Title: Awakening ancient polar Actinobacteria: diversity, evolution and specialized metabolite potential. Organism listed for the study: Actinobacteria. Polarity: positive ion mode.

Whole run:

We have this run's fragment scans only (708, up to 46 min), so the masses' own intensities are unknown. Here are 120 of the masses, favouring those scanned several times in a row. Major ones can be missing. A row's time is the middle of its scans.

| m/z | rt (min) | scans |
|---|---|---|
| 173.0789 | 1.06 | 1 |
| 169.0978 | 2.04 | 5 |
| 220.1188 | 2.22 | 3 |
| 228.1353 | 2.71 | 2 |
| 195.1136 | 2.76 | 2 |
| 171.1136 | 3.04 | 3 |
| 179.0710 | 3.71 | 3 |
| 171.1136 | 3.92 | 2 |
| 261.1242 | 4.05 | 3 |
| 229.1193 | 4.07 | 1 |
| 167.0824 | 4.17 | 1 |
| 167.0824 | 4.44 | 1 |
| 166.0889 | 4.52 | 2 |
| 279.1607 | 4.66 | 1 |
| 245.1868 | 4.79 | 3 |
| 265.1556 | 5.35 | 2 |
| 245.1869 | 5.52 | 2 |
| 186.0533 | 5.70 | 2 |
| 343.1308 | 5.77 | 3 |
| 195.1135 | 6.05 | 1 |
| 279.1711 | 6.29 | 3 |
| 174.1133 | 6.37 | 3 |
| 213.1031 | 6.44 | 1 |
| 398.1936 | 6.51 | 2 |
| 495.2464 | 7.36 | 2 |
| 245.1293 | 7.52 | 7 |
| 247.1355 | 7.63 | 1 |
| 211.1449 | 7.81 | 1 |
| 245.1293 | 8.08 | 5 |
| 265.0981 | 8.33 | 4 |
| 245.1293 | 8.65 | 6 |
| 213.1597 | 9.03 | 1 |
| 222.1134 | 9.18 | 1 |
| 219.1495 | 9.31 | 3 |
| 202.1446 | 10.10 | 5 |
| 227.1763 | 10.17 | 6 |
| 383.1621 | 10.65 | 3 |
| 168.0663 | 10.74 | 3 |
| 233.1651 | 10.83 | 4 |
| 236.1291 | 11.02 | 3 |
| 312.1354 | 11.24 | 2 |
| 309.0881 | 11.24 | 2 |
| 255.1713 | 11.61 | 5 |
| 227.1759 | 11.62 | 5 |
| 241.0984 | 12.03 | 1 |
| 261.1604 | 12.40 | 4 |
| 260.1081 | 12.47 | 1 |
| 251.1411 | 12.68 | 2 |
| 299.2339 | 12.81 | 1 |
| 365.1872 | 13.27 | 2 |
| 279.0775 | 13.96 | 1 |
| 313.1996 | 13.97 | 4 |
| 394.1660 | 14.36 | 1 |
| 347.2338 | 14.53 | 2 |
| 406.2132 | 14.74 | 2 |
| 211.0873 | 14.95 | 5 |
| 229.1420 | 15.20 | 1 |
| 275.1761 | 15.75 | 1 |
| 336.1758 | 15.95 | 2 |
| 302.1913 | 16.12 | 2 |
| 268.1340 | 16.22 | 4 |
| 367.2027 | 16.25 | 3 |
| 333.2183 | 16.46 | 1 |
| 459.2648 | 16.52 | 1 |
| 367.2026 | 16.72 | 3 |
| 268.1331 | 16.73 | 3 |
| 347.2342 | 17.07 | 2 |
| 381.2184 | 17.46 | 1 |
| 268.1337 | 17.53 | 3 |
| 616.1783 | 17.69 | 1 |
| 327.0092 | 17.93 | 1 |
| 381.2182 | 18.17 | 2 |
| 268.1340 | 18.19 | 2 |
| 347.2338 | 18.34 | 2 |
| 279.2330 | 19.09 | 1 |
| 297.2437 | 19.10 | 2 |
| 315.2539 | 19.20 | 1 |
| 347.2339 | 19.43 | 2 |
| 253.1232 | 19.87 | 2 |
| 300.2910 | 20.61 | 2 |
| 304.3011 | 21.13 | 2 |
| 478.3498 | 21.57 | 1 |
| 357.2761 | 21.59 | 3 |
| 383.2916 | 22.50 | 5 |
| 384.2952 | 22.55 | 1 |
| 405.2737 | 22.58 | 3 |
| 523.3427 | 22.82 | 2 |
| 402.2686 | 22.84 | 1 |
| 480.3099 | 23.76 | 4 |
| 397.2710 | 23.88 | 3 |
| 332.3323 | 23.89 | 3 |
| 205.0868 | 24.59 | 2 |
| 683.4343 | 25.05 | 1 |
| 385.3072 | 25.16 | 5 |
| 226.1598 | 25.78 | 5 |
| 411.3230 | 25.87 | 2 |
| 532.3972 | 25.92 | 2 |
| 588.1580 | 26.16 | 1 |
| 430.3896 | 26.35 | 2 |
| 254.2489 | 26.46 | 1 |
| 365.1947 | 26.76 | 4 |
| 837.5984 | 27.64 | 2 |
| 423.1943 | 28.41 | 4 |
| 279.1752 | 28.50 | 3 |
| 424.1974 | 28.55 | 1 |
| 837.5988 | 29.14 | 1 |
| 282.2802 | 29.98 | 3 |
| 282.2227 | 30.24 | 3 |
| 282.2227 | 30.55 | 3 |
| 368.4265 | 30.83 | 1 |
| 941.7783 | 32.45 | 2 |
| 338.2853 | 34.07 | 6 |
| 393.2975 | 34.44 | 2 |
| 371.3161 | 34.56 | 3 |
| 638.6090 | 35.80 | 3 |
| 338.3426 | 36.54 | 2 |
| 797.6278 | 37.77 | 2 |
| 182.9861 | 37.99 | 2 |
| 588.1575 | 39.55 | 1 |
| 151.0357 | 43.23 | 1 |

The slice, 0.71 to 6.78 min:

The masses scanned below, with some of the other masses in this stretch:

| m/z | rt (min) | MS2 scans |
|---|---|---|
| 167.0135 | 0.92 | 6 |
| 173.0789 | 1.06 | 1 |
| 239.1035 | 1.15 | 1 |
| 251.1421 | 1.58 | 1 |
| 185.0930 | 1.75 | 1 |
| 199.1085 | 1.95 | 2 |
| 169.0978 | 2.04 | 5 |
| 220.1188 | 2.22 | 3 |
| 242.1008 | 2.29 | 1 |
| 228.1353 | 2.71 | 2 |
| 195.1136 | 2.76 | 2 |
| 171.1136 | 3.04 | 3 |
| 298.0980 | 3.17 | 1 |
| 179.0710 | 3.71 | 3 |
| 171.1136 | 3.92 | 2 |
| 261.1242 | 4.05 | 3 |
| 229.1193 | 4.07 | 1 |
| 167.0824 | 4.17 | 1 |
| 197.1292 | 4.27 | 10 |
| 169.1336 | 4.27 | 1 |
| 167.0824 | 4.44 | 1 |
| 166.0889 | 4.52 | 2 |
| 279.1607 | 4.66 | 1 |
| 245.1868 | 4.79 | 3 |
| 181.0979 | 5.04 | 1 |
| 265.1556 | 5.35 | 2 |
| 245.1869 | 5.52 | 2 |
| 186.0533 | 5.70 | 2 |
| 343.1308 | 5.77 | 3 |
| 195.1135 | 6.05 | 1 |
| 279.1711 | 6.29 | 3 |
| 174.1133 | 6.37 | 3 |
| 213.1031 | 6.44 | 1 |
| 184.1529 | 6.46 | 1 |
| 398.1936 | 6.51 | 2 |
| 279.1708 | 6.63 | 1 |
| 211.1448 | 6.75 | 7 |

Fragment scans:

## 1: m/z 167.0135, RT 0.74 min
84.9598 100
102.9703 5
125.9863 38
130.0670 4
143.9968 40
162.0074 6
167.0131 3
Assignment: Likely inorganic or metal-containing ion.

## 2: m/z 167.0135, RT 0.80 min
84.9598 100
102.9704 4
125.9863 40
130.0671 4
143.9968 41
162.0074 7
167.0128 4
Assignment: Likely inorganic or metal-containing ion.

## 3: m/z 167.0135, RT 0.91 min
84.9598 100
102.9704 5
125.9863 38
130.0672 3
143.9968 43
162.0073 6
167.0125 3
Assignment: Likely inorganic or metal-containing ion.

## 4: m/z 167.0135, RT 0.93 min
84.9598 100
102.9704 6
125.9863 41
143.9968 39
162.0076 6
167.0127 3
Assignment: Likely inorganic or metal-containing ion.

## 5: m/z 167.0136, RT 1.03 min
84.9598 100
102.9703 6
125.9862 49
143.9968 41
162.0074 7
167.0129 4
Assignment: Likely inorganic or metal-containing ion.

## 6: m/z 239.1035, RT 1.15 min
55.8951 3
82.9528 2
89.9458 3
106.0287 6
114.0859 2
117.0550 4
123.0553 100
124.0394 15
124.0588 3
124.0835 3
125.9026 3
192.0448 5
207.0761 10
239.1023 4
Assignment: C11H15N2O4+; most likely C11H14N2O4 as [M+H]+. No structure assigned.
Assigned peaks: 106.0287: C6H4NO+ (loss of C5H11NO3) | 123.0553: C6H7N2O+ (loss of C5H8O3) | 124.0394: C6H6NO2+ (loss of C5H9NO2) | 207.0761: C10H11N2O3+ (loss of CH4O) | 239.1023: C11H15N2O4+ precursor

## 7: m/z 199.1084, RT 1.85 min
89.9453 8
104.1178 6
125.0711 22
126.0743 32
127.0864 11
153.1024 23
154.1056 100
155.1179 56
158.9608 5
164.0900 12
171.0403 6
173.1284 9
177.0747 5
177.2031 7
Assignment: Tentative composition C9H15N2O3+. Some main peaks are unassigned, so the spectrum may be mixed.

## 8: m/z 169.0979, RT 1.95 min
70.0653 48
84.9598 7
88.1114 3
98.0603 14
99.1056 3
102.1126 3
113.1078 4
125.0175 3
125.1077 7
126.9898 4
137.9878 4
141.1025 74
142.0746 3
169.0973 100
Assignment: Tentatively Cyclo(-Ala-Pro), CC1N=C(O)C2CCCN2C1=O (C8H12N2O2, [M+H]+). Class: Carboxylic acids and derivatives.
Assigned peaks: 70.0653: C4H8N+ (loss of C4H5NO2) | 98.0603: C5H8NO+ (loss of C3H5NO) | 113.1078: C6H13N2+ (loss of C2O2) | 125.1077: C7H13N2+ (loss of CO2) | 141.1025: C7H13N2O+ (loss of CO) | 169.0973: C8H13N2O2+ precursor
Candidates for C8H12N2O2 [M+H]+, with the chance of each: 66% Cyclo(-Ala-Pro), CC1N=C(O)C2CCCN2C1=O | 3% CC1C(=O)NC(=O)C2CCCN12 | 31% something else

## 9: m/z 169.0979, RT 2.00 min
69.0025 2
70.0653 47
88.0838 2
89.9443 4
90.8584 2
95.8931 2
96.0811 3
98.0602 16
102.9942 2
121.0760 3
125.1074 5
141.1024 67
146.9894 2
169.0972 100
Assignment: Tentatively Cyclo(-Ala-Pro), CC1N=C(O)C2CCCN2C1=O (C8H12N2O2, [M+H]+). Class: Carboxylic acids and derivatives.
Assigned peaks: 70.0653: C4H8N+ (loss of C4H5NO2) | 96.0811: C6H10N+ (loss of C2H3NO2) | 98.0602: C5H8NO+ (loss of C3H5NO) | 121.0760: C7H9N2+ (loss of CH4O2) | 125.1074: C7H13N2+ (loss of CO2) | 141.1024: C7H13N2O+ (loss of CO) | 169.0972: C8H13N2O2+ precursor
Candidates for C8H12N2O2 [M+H]+, with the chance of each: 67% Cyclo(-Ala-Pro), CC1N=C(O)C2CCCN2C1=O | 3% CC1C(=O)NC(=O)C2CCCN12 | 30% something else

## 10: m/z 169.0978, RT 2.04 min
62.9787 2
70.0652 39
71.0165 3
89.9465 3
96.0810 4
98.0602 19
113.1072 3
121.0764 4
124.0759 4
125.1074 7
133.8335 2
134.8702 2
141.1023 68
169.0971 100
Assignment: Tentatively Cyclo(-Ala-Pro), CC1N=C(O)C2CCCN2C1=O (C8H12N2O2, [M+H]+). Class: Carboxylic acids and derivatives.
Assigned peaks: 70.0652: C4H8N+ (loss of C4H5NO2) | 96.0810: C6H10N+ (loss of C2H3NO2) | 98.0602: C5H8NO+ (loss of C3H5NO) | 121.0764: C7H9N2+ (loss of CH4O2) | 124.0759: C7H10NO+ (loss of CH3NO) | 125.1074: C7H13N2+ (loss of CO2) | 141.1023: C7H13N2O+ (loss of CO) | 169.0971: C8H13N2O2+ precursor
Candidates for C8H12N2O2 [M+H]+, with the chance of each: 68% Cyclo(-Ala-Pro), CC1N=C(O)C2CCCN2C1=O | 3% CC1C(=O)NC(=O)C2CCCN12 | 29% something else

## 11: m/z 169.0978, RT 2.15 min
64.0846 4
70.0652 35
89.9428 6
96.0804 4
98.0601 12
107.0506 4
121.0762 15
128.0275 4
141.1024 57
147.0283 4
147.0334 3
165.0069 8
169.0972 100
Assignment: Tentatively Cyclo(-Ala-Pro), CC1N=C(O)C2CCCN2C1=O (C8H12N2O2, [M+H]+). Class: Carboxylic acids and derivatives.
Assigned peaks: 70.0652: C4H8N+ (loss of C4H5NO2) | 96.0804: C6H10N+ (loss of C2H3NO2) | 98.0601: C5H8NO+ (loss of C3H5NO) | 121.0762: C7H9N2+ (loss of CH4O2) | 141.1024: C7H13N2O+ (loss of CO) | 169.0972: C8H13N2O2+ precursor
Candidates for C8H12N2O2 [M+H]+, with the chance of each: 65% Cyclo(-Ala-Pro), CC1N=C(O)C2CCCN2C1=O | 3% CC1C(=O)NC(=O)C2CCCN12 | 32% something else

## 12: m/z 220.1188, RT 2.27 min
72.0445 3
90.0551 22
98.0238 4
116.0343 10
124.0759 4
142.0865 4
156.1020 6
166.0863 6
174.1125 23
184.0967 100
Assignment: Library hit: pantothenic acid; C9H17NO5; [M+H]+; CC(C)(CO)C(O)C(=O)NCCC(=O)O. Stereochemistry is not determined.
Assigned peaks: 72.0445: C3H6NO+ (loss of C6H12O4) | 90.0551: C3H8NO2+ (loss of C6H10O3) | 98.0238: C4H4NO2+ | 116.0343: C4H6NO3+ (piece *C(=O)NCCC(=O)O) | 156.1020: C8H14NO2+ (loss of CH2O2 + H2O) | 166.0863: C9H12NO2+ (loss of 3 H2O) | 174.1125: C8H16NO3+ (loss of CH2O2) | 184.0967: C9H14NO3+ (loss of 2 H2O)

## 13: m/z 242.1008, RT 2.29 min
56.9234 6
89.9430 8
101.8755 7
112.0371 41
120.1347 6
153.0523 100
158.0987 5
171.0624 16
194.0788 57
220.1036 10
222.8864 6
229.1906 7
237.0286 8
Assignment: Elutes with scan 12, and the two masses fit one molecule, C9H17NO5, as [M+H]+ there and [M+Na]+ here. Tentatively pantothenic acid, CC(C)(CO)C(O)C(=O)NCCC(=O)O (C9H17NO5, [M+Na]+). Class: Organooxygen compounds.
Assigned peaks: 112.0371: C3H7NNaO2+ (loss of C6H10O3) | 153.0523: C6H10NaO3+ (loss of C3H7NO2) | 171.0624: C6H12NaO4+ (loss of C3H5NO) | 194.0788: C8H13NNaO3+ (loss of CH4O2)
Candidates for C9H17NO5 [M+Na]+, with the chance of each: 68% pantothenic acid, CC(C)(CO)C(O)C(=O)NCCC(=O)O | 4% 2-[(2,4-dihydroxy-3,3-dimethylbutanoyl)amino]propanoic acid, CC(NC(=O)C(O)C(C)(C)CO)C(=O)O | 28% something else

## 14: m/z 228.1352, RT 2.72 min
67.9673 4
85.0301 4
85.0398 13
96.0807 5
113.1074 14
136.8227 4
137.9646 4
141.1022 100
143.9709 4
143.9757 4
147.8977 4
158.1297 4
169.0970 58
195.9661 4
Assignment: C10H18N3O3+; most likely C10H17N3O3 as [M+H]+. No structure assigned. Class: Carboxylic acids and derivatives.
Assigned peaks: 85.0398: C3H5N2O+ (loss of C7H13NO2) | 96.0807: C6H10N+ (loss of C4H8N2O3) | 113.1074: C6H13N2+ (loss of C4H5NO3) | 141.1022: C7H13N2O+ (loss of C3H5NO2) | 158.1297: C7H16N3O+ (loss of C3H2O2) | 169.0970: C8H13N2O2+ (loss of C2H5NO)
Candidates for C10H17N3O3 [M+H]+, with the chance of each: 25% CC(C)CC1NC(=O)C(CC(N)=O)NC1=O | 7% Cordycedipeptide A, CCC(C)C1NC(=O)C(CC(N)=O)NC1=O | 68% something else

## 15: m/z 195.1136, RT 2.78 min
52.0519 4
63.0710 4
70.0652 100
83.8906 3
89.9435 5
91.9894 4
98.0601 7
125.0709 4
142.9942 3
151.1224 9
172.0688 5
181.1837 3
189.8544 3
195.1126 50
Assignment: Tentative composition C10H15N2O2+. This spectrum alone may not be enough to confirm it.
Assigned peaks: 70.0652: C4H8N+ (loss of C6H7NO2) | 98.0601: C5H8NO+ (loss of C5H7NO) | 125.0709: C6H9N2O+ (loss of C4H6O) | 151.1224: C9H15N2+ (loss of CO2) | 195.1126: C10H15N2O2+ precursor
Candidates for C10H14N2O2 [M+H]+, with the chance of each: 45% O=C1C2CCCN2C(=O)C2CCCN12 | 55% something else

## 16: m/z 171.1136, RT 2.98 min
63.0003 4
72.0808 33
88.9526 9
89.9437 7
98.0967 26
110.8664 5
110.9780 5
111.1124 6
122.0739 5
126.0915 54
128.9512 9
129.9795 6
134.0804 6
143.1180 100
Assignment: C8H15N2O2+; most likely C8H14N2O2 as [M+H]+. No structure assigned. Class: Carboxylic acids and derivatives.
Assigned peaks: 72.0808: C4H10N+ (loss of C4H5NO2) | 98.0967: C6H12N+ (loss of C2H3NO2) | 126.0915: C7H12NO+ (loss of CH3NO) | 143.1180: C7H15N2O+ (loss of CO)
Candidates for C8H14N2O2 [M+H]+, with the chance of each: 43% 2-methyl-5-propan-2-yl-2,5-dihydropyrazine-3,6-diol, CC1N=C(O)C(C(C)C)N=C1O | 5% 3-ethyl-3,6-dimethylpiperazine-2,5-dione, CCC1(C)NC(=O)C(C)NC1=O | 52% something else

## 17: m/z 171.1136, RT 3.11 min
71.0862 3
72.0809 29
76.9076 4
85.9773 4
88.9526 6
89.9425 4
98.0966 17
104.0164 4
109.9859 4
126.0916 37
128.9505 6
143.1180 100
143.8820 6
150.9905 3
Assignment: C8H15N2O2+; most likely C8H14N2O2 as [M+H]+. No structure assigned. A better scan would help confirm this.
Assigned peaks: 72.0809: C4H10N+ (loss of C4H5NO2) | 98.0966: C6H12N+ (loss of C2H3NO2) | 126.0916: C7H12NO+ (loss of CH3NO) | 143.1180: C7H15N2O+ (loss of CO)
Candidates for C8H14N2O2 [M+H]+, with the chance of each: 12% 5,5-diethyl-1,3-diazinane-4,6-dione, CCC1(CC)C(=O)NCNC1=O | 6% 3,3-diethylpiperazine-2,5-dione, CCC1(CC)NC(=O)CNC1=O | 4% 3-(2-methylpropyl)piperazine-2,5-dione, CC(C)CC1NC(=O)CNC1=O | 3% 3,3-diethylpiperazine-2,6-dione, CCC1(CC)NCC(=O)NC1=O | 75% something else

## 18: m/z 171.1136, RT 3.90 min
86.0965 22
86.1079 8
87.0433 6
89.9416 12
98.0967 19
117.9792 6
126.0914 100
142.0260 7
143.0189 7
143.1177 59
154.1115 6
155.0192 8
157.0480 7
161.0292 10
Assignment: C8H15N2O2+; most likely C8H14N2O2 as [M+H]+. No structure assigned. A better scan would help confirm this.
Assigned peaks: 86.0965: C5H12N+ (loss of C3H3NO2) | 87.0433: C4H7O2+ (loss of C4H8N2) | 98.0967: C6H12N+ (loss of C2H3NO2) | 126.0914: C7H12NO+ (loss of CH3NO) | 143.1177: C7H15N2O+ (loss of CO)
Candidates for C8H14N2O2 [M+H]+, with the chance of each: 12% 5,5-diethyl-1,3-diazinane-4,6-dione, CCC1(CC)C(=O)NCNC1=O | 6% 3,3-diethylpiperazine-2,5-dione, CCC1(CC)NC(=O)CNC1=O | 4% 3-(2-methylpropyl)piperazine-2,5-dione, CC(C)CC1NC(=O)CNC1=O | 3% 3,3-diethylpiperazine-2,6-dione, CCC1(CC)NCC(=O)NC1=O | 75% something else

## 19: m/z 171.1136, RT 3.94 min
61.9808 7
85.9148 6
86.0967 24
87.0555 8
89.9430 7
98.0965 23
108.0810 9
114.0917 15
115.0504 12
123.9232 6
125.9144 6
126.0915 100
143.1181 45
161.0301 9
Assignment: C8H15N2O2+; most likely C8H14N2O2 as [M+H]+. No structure assigned. Class: Carboxylic acids and derivatives.
Assigned peaks: 86.0967: C5H12N+ (loss of C3H3NO2) | 87.0555: C3H7N2O+ (loss of C5H8O) | 98.0965: C6H12N+ (loss of C2H3NO2) | 108.0810: C7H10N+ (loss of CH5NO2) | 114.0917: C6H12NO+ (loss of C2H3NO) | 115.0504: C4H7N2O2+ (loss of C4H8) | 126.0915: C7H12NO+ (loss of CH3NO) | 143.1181: C7H15N2O+ (loss of CO)
Candidates for C8H14N2O2 [M+H]+, with the chance of each: 5% 3-(2-methylpropyl)piperazine-2,5-dione, CC(C)CC1NC(=O)CNC1=O | 4% 3,3-diethylpiperazine-2,5-dione, CCC1(CC)NC(=O)CNC1=O | 4% CCC(C)C1NC(=O)CNC1=O | 4% 3-butan-2-ylpiperazine-2,6-dione, CCC(C)C1NCC(=O)NC1=O | 3% 3-methyl-3-propan-2-ylpiperazine-2,5-dione, CC(C)C1(C)NC(=O)CNC1=O | 80% something else

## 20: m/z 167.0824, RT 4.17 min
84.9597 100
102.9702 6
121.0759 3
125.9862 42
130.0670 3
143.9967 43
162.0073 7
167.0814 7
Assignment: Tentative composition C8H11N2O2+. This spectrum alone may not be enough to confirm it. Some main peaks are unassigned, so the spectrum may be mixed.

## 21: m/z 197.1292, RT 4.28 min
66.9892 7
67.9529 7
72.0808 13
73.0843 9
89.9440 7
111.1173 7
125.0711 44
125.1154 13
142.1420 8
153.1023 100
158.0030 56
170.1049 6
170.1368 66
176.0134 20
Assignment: Tentative composition C10H17N2O2+.
Assigned peaks: 72.0808: C4H10N+ (loss of C6H7NO2) | 111.1173: C8H15+ (loss of C2H2N2O2) | 125.0711: C6H9N2O+ (loss of C4H8O) | 153.1023: C8H13N2O+ (loss of C2H4O)

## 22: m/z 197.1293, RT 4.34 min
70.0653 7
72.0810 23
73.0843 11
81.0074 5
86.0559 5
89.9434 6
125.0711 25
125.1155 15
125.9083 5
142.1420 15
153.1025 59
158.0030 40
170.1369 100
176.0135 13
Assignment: Tentative composition C10H17N2O2+. Some main peaks are unassigned, so the spectrum may be mixed.

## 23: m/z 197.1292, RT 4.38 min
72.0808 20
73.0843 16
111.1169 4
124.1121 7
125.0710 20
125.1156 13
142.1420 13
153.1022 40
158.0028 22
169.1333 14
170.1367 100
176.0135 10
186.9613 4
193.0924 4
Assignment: Tentative composition C10H17N2O2+. Some main peaks are unassigned, so the spectrum may be mixed.

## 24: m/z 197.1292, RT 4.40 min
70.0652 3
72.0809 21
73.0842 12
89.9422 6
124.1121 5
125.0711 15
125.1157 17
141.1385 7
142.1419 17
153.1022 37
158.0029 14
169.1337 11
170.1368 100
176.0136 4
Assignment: Tentative composition C10H17N2O2+. Some main peaks are unassigned, so the spectrum may be mixed.

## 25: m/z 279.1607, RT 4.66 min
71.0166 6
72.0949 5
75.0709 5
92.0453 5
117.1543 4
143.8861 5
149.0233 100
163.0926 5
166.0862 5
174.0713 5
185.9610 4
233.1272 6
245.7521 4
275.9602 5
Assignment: Tentative composition C16H23O4+. Class: Benzene and substituted derivatives.
Assigned peaks: 149.0233: C8H5O3+ (loss of C8H18O)

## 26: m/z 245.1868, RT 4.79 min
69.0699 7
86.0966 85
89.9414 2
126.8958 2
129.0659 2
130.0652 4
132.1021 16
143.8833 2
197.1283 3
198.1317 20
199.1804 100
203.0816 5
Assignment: [M+H]+ of C12H24N2O3; a weak lead is Isoleucylisoleucine, CCC(C)C(N)C(=O)NC(C(=O)O)C(C)CC or something close to it. Class: Carboxylic acids and derivatives.
Assigned peaks: 69.0699: C5H9+ (loss of C7H16N2O3) | 86.0966: C5H12N+ (loss of C7H13NO3) | 130.0652: C9H8N+ | 132.1021: C6H14NO2+ (loss of C6H11NO) | 199.1804: C11H23N2O+ (loss of CH2O2)
Candidates for C12H24N2O3 [M+H]+, with the chance of each: 7% H-Leu-Ile-OH, CCC(C)C(NC(=O)C(N)CC(C)C)C(=O)O | 7% Isoleucylisoleucine, CCC(C)C(N)C(=O)NC(C(=O)O)C(C)CC | 5% Leucylleucine, CC(C)CC(N)C(=O)NC(CC(C)C)C(=O)O | 4% H-Ile-Leu-OH, CCC(C)C(N)C(=O)NC(CC(C)C)C(=O)O | 77% something else

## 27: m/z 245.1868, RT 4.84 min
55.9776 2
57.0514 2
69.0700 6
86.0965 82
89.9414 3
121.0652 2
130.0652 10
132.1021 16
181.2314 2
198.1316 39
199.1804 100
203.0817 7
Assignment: [M+H]+ of C12H24N2O3; a weak lead is Isoleucylisoleucine, CCC(C)C(N)C(=O)NC(C(=O)O)C(C)CC or something close to it. Class: Carboxylic acids and derivatives.
Assigned peaks: 69.0700: C5H9+ (loss of C7H16N2O3) | 86.0965: C5H12N+ (loss of C7H13NO3) | 130.0652: C9H8N+ | 132.1021: C6H14NO2+ (loss of C6H11NO) | 199.1804: C11H23N2O+ (loss of CH2O2)
Candidates for C12H24N2O3 [M+H]+, with the chance of each: 7% H-Leu-Ile-OH, CCC(C)C(NC(=O)C(N)CC(C)C)C(=O)O | 7% Isoleucylisoleucine, CCC(C)C(N)C(=O)NC(C(=O)O)C(C)CC | 5% Leucylleucine, CC(C)CC(N)C(=O)NC(CC(C)C)C(=O)O | 4% H-Ile-Leu-OH, CCC(C)C(N)C(=O)NC(CC(C)C)C(=O)O | 77% something else

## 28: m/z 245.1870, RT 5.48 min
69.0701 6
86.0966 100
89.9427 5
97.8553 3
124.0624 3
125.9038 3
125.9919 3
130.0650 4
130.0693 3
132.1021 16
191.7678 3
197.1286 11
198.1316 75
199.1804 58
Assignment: C12H25N2O3+; most likely C12H24N2O3 as [M+H]+. No structure assigned. A better scan would help confirm this.
Assigned peaks: 69.0701: C5H9+ (loss of C7H16N2O3) | 86.0966: C5H12N+ (loss of C7H13NO3) | 132.1021: C6H14NO2+ (loss of C6H11NO) | 197.1286: C10H17N2O2+ | 199.1804: C11H23N2O+ (loss of CH2O2)
Candidates for C12H24N2O3 [M+H]+, with the chance of each: 5% Isoleucylisoleucine, CCC(C)C(N)C(=O)NC(C(=O)O)C(C)CC | 5% Leucylleucine, CC(C)CC(N)C(=O)NC(CC(C)C)C(=O)O | 90% something else

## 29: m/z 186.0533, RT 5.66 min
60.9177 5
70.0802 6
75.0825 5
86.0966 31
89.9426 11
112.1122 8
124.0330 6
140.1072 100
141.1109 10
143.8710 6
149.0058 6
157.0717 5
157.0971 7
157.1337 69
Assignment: Tentative composition C9H9NNaO2+. Another ion of the same compound would help confirm this. Some main peaks are unassigned, so the spectrum may be mixed.

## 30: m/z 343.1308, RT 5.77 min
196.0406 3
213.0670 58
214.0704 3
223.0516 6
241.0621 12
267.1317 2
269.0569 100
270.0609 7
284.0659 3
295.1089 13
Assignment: Formula candidates: C18H19N2O5+, score 0.43.

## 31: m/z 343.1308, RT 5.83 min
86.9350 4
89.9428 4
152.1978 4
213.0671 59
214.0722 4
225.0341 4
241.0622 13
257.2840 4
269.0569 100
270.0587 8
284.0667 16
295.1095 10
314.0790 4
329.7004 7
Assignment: Formula candidates: C18H19N2O5+, score 0.24; C16H24O6P+, score 0.12.

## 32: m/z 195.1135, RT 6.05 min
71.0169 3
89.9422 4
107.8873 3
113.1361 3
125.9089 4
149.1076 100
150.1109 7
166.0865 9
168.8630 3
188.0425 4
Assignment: C10H15N2O2+; most likely C10H14N2O2 as [M+H]+. No structure assigned. A better scan would help confirm this.
Assigned peaks: 149.1076: C9H13N2+ (loss of CH2O2) | 166.0865: C9H12NO2+ (loss of CH3N)
Candidates for C10H14N2O2 [M+H]+, with the chance of each: 11% 3-ethyl-4-(1H-imidazol-5-ylmethyl)oxolan-2-one, CCC1C(=O)OCC1Cc1cnc[nH]1 | 3% CC1CCCn2c(CC(=O)O)cnc21 | 86% something else

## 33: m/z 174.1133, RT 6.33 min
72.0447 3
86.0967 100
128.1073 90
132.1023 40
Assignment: [M+H]+ of C8H15NO3; a weak lead is N-acetyl-l-leucine, CC(=O)NC(CC(C)C)C(=O)O or something close to it. Class: Carboxylic acids and derivatives.
Assigned peaks: 86.0967: C5H12N+ (loss of C3H4O3) | 128.1073: C7H14NO+ (loss of CH2O2) | 132.1023: C6H14NO2+ (loss of C2H2O)

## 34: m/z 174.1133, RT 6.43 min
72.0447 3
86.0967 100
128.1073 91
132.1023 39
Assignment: [M+H]+ of C8H15NO3; a weak lead is N-acetyl-l-leucine, CC(=O)NC(CC(C)C)C(=O)O or something close to it.
Assigned peaks: 86.0967: C5H12N+ (loss of C3H4O3) | 128.1073: C7H14NO+ (loss of CH2O2) | 132.1023: C6H14NO2+ (loss of C2H2O)

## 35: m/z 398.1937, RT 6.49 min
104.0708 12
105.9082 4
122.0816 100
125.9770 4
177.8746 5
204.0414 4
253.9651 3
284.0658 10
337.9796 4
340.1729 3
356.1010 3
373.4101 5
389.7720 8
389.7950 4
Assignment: Tentative composition C18H28N3O7+.
Assigned peaks: 104.0708: C4H10NO2+ | 122.0816: C4H12NO3+ | 204.0414: C9H6N3O3+

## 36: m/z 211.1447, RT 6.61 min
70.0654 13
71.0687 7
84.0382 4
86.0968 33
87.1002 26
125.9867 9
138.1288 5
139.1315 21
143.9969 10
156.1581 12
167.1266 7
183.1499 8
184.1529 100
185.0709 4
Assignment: C11H19N2O2+; most likely C11H18N2O2 as [M+H]+. No structure assigned. Some main peaks are unassigned, so the spectrum may be mixed.

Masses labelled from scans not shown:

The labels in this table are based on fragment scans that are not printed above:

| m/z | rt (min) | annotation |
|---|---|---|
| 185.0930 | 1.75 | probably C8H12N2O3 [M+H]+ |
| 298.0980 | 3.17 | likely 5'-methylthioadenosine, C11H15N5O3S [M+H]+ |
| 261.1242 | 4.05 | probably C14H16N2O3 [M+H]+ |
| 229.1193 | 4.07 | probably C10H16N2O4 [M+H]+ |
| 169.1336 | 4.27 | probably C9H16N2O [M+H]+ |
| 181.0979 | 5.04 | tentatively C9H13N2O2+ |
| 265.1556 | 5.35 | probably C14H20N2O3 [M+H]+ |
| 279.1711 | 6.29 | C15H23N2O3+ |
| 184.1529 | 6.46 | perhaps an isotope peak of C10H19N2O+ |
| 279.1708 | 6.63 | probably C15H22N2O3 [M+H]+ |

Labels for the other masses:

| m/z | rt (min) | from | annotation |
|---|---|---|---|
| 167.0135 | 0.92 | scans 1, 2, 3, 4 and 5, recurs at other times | probably an inorganic or metal-containing ion (perhaps background, or a peak's tail) |
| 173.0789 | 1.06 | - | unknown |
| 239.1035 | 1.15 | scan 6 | probably C11H14N2O4 [M+H]+ |
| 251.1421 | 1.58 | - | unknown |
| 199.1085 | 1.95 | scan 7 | tentatively C9H15N2O3+ (the spectrum may be mixed) |
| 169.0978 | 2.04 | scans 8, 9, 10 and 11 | tentatively Cyclo(-Ala-Pro), C8H12N2O2 [M+H]+ |
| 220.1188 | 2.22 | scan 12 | putatively pantothenic acid, C9H17NO5 [M+H]+ |
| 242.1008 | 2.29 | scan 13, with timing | probably [M+Na]+ of the molecule that gives 220.1188 (putatively pantothenic acid) |
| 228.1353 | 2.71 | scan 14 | probably C10H17N3O3 [M+H]+ |
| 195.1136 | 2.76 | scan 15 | tentatively C10H15N2O2+ |
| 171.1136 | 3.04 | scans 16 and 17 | probably C8H14N2O2 [M+H]+ |
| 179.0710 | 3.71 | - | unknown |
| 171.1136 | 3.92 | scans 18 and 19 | probably C8H14N2O2 [M+H]+ |
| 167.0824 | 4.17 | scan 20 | tentatively C8H11N2O2+ (the spectrum may be mixed) |
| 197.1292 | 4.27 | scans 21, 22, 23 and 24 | tentatively C10H17N2O2+ |
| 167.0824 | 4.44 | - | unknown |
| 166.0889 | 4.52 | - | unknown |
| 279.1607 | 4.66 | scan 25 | tentatively C16H23O4+ |
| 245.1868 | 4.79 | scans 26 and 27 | tentatively Isoleucylisoleucine or an isomer, C12H24N2O3 [M+H]+ |
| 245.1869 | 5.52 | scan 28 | probably C12H24N2O3 [M+H]+ |
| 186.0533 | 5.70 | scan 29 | tentatively C9H9NNaO2+ (the spectrum may be mixed) |
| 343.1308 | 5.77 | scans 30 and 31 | unknown |
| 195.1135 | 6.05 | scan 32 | probably C10H14N2O2 [M+H]+ |
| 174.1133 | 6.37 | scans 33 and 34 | tentatively N-acetyl-l-leucine or an isomer, C8H15NO3 [M+H]+ |
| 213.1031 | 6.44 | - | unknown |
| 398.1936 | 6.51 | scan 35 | tentatively C18H28N3O7+ |
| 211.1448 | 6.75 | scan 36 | probably C11H18N2O2 [M+H]+ (the spectrum may be mixed) |

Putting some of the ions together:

- At 2.22 min, 2 masses probably come from one molecule, putatively pantothenic acid (C9H17NO5): 220.1188 [M+H]+ and 242.1008 [M+Na]+.